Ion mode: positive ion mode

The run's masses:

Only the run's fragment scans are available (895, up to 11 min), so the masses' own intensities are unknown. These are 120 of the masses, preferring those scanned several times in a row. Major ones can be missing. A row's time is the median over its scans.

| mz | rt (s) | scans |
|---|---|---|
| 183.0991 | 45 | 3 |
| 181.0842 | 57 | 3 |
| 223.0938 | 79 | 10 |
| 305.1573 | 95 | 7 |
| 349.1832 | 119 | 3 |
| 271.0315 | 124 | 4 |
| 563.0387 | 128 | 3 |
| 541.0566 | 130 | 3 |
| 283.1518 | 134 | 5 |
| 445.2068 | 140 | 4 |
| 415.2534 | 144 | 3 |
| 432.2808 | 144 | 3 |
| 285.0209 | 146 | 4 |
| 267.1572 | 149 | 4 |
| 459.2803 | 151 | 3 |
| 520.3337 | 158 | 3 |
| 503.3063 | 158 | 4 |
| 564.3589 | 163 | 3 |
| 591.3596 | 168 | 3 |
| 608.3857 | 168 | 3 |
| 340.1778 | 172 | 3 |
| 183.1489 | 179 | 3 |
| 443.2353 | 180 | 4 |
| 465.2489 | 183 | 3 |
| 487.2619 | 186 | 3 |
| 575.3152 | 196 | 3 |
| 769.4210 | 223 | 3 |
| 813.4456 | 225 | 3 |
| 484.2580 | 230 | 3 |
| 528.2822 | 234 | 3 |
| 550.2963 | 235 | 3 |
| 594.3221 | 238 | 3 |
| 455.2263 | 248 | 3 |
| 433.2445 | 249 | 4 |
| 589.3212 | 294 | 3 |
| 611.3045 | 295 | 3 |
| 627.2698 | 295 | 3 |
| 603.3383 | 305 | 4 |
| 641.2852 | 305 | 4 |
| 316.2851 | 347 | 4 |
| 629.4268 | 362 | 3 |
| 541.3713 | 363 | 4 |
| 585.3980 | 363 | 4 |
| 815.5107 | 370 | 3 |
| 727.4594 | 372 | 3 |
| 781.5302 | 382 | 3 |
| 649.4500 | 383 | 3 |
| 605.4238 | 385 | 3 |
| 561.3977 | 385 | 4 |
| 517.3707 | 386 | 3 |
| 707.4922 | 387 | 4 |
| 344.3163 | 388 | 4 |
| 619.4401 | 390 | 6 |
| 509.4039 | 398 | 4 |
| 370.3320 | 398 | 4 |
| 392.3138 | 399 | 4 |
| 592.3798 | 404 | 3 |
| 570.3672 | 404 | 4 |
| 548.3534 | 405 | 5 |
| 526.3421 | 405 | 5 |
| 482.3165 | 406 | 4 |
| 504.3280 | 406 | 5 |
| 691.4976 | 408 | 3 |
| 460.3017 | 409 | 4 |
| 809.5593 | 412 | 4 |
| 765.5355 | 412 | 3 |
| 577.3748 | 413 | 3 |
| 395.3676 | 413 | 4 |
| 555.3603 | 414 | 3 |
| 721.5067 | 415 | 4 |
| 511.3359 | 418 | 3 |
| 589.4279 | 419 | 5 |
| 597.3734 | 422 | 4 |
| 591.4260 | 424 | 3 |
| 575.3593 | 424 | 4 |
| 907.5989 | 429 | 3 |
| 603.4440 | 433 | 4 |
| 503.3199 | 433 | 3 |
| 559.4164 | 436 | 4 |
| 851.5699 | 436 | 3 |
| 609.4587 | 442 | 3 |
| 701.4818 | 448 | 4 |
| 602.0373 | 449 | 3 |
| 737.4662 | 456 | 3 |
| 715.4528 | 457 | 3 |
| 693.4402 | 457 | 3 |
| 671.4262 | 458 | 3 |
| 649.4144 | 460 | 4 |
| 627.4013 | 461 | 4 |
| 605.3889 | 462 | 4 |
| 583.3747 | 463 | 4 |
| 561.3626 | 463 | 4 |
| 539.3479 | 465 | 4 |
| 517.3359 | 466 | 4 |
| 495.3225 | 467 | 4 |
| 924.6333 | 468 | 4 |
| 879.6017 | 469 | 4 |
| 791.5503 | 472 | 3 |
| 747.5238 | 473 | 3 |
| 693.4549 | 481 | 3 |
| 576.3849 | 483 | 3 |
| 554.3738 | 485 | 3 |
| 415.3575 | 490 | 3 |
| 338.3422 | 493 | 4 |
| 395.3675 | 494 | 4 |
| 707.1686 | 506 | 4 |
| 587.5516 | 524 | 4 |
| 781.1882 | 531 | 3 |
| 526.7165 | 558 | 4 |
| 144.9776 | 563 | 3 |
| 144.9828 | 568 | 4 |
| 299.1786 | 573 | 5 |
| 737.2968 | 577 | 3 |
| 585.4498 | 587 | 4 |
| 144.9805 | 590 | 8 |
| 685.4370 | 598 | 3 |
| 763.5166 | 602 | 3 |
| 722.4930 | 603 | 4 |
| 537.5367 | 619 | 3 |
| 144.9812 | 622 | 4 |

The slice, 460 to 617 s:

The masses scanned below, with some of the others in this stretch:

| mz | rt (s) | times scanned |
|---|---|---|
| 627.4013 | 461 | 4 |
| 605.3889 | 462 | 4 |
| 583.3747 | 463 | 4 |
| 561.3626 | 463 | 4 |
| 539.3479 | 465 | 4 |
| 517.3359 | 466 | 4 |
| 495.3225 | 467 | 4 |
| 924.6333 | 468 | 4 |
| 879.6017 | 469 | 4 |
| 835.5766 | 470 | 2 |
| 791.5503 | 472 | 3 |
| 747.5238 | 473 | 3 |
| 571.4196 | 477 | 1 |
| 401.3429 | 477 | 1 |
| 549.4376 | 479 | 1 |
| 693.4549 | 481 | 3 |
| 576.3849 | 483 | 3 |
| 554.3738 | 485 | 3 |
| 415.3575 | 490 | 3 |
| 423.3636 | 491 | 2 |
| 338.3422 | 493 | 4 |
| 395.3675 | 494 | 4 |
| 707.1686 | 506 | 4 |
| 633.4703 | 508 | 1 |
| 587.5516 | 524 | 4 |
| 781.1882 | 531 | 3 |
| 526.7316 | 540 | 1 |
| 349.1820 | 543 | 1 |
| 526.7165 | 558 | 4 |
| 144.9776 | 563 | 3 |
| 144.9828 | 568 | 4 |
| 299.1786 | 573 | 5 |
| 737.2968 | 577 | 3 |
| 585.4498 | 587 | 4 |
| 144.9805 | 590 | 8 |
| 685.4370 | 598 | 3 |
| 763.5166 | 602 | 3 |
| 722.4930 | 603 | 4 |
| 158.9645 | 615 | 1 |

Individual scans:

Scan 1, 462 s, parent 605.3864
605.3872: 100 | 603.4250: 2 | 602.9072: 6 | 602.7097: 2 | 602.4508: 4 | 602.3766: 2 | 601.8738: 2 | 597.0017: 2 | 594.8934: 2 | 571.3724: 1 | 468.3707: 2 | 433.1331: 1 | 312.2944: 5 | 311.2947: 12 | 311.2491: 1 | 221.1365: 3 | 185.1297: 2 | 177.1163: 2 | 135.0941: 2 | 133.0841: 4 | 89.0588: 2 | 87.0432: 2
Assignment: Fragments with one fitting formula: 89.0588 C4H9O2+, 87.0432 C4H7O2+. Formula: undetermined. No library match.

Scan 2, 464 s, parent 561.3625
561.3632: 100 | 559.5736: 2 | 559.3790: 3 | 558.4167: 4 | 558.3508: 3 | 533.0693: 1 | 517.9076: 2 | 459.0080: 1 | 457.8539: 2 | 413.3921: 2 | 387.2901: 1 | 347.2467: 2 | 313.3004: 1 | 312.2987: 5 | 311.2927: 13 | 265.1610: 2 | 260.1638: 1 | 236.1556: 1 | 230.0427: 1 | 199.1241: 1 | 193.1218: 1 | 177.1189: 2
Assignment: Formula: undetermined. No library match.

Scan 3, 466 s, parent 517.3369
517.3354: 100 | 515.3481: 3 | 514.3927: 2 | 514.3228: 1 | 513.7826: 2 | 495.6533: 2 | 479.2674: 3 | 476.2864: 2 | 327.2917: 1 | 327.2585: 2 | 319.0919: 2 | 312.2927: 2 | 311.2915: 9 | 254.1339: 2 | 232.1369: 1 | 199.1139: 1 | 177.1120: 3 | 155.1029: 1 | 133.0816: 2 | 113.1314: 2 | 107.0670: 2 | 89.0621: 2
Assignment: Best ion formula, uncertain: C27H49O9+. A better scan would help confirm this.

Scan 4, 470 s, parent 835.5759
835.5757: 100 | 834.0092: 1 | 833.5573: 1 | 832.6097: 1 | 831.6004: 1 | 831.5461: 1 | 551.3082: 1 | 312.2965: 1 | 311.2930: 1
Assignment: Best ion formula, uncertain: C42H84NaO14+. This ion alone may not settle the call.

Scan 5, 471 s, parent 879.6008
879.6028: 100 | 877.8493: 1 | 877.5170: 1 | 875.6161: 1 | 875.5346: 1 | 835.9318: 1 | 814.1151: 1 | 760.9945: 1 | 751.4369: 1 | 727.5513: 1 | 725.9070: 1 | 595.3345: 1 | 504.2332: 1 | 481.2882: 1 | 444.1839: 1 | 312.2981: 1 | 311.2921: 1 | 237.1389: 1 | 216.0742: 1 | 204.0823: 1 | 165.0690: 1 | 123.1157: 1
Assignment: Best ion formula, uncertain: C44H88NaO15+. This ion alone may not settle the call.

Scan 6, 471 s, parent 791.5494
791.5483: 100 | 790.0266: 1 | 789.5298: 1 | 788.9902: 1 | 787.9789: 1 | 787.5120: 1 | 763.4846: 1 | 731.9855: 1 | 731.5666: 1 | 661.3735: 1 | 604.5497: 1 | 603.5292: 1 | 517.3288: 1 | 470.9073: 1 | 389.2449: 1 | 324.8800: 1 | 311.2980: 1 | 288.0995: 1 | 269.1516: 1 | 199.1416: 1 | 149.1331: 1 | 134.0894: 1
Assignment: Composition C40H80NaO13+; not identified further. This ion alone may not settle the call.

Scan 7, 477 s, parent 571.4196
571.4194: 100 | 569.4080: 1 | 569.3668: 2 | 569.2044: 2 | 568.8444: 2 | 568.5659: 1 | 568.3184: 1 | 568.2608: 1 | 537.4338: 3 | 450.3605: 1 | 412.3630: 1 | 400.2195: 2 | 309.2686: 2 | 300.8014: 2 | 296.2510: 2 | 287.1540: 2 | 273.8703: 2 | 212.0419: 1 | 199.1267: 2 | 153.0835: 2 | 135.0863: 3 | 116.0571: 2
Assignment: Best ion formula, uncertain: C30H60NaO8+. This ion alone may not settle the call.

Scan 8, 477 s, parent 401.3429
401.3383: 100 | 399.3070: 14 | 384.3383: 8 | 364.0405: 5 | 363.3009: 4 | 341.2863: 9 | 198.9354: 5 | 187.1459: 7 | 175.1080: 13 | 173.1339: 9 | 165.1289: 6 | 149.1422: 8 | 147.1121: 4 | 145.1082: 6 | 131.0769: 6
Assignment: Composition C27H45O2+; not identified further. A better scan would help confirm this.

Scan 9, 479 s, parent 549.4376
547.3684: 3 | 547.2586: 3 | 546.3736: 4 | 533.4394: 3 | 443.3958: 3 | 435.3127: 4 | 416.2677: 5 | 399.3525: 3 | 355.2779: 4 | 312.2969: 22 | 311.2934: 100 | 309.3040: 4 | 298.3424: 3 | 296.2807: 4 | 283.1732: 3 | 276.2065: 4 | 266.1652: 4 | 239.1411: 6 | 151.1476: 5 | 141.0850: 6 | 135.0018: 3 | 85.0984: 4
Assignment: Likely formula C30H60O8 ([M+H]+, ion C30H61O8+). A better scan would help confirm this. Estimated probability 0.72.
Peak formulas, by exact mass: 151.1476 C11H19+ | 311.2934 C20H39O2+
Possible structures for C30H60O8 [M+H]+ (probability): CCCCCCCCCCCCCCCCCC(=O)OCCOCCOCCOCCOCCOCCO 0.23 | not listed 0.77

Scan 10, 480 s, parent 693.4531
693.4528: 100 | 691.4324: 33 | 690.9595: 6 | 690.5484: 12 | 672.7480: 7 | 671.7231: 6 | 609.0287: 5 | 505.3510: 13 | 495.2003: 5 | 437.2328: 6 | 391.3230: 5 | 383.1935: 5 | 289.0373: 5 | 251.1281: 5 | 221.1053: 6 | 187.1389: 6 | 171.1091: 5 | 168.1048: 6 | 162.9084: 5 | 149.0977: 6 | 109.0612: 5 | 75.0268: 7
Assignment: Composition C37H66NaO10+; not identified further. A better scan would help confirm this.

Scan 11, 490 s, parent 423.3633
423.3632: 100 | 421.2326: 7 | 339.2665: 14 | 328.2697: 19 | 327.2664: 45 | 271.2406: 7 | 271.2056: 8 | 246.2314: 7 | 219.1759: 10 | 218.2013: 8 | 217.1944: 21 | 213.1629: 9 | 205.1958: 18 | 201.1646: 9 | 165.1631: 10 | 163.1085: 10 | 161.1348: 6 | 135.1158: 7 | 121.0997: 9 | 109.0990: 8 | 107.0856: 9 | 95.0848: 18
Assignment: Composition C30H47O+; not identified further. A better scan would help confirm this.

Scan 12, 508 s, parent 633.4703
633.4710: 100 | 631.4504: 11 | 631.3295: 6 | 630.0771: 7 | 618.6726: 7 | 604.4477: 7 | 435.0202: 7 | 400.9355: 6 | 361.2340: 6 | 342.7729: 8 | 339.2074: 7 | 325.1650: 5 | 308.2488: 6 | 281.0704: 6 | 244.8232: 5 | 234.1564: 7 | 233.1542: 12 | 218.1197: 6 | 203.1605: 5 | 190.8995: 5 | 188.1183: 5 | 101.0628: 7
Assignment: Best ion formula, uncertain: C38H65O7+. A better scan would help confirm this.

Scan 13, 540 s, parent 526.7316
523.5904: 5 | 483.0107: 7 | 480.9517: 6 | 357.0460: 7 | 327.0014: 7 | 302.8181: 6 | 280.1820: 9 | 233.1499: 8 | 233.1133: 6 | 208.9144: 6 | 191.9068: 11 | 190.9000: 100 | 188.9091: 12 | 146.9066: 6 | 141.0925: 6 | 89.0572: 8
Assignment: Reads as inorganic or metal-containing ion. A better scan would help confirm this. Estimated probability 0.78.

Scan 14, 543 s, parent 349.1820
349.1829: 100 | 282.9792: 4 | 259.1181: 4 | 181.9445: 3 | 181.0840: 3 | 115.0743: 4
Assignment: Best ion formula, uncertain: C14H30NaO8+. A better scan would help confirm this.

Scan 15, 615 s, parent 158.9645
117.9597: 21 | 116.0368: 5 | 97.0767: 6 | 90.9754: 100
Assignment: Reads as salt cluster ion. Estimated probability 0.65.

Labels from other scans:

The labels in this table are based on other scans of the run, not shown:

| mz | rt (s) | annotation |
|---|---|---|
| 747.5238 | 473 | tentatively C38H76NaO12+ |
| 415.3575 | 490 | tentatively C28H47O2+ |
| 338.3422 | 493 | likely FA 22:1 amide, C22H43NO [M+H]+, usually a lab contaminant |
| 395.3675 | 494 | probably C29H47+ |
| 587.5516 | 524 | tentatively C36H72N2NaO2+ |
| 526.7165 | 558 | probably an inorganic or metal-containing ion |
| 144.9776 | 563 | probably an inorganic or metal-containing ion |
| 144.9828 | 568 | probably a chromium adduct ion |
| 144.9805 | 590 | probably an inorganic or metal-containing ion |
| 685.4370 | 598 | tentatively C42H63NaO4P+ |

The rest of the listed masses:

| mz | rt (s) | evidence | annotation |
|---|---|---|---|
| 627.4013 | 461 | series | likely an ethoxylated polymer, in a series 44.026 Da apart in neutral mass |
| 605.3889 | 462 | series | likely an ethoxylated polymer, in a series 44.026 Da apart in neutral mass |
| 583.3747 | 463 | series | likely an ethoxylated polymer, in a series 44.026 Da apart in neutral mass |
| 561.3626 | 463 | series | likely an ethoxylated polymer, in a series 44.026 Da apart in neutral mass |
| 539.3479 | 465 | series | likely an ethoxylated polymer, in a series 44.026 Da apart in neutral mass |
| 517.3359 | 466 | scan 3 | tentatively C27H49O9+, in a PEG-type series, so probably a contaminant |
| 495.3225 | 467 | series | likely an ethoxylated polymer, in a series 44.026 Da apart in neutral mass |
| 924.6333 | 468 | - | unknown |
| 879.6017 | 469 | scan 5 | tentatively C44H88NaO15+ |
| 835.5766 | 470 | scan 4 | tentatively C42H84NaO14+ |
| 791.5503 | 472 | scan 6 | probably C40H80NaO13+ |
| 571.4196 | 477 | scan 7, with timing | probably [M+Na]+ of the molecule that gives 549.4376 (C30H60O8), in a PEG-type series, so probably a contaminant |
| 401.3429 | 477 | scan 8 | probably C27H45O2+ |
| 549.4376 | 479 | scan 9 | probably C30H60O8 [M+H]+, in a PEG-type series, so probably a contaminant |
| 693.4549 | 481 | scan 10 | probably C37H66NaO10+ |
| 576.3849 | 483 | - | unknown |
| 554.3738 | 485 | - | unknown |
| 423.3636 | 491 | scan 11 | probably C30H47O+ |
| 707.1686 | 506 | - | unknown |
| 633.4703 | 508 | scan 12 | tentatively C38H65O7+ |
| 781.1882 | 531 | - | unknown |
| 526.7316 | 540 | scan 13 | probably an inorganic or metal-containing ion |
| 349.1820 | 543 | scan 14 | tentatively C14H30NaO8+ |
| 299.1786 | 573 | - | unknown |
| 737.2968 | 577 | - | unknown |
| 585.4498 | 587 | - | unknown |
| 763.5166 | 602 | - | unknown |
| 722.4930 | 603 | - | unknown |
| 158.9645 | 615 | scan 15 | probably a salt cluster ion |

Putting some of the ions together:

- At 479 s, 2 masses probably come from one molecule, C30H60O8, in a PEG-type series, so probably a contaminant: 549.4376 [M+H]+ and 571.4196 [M+Na]+.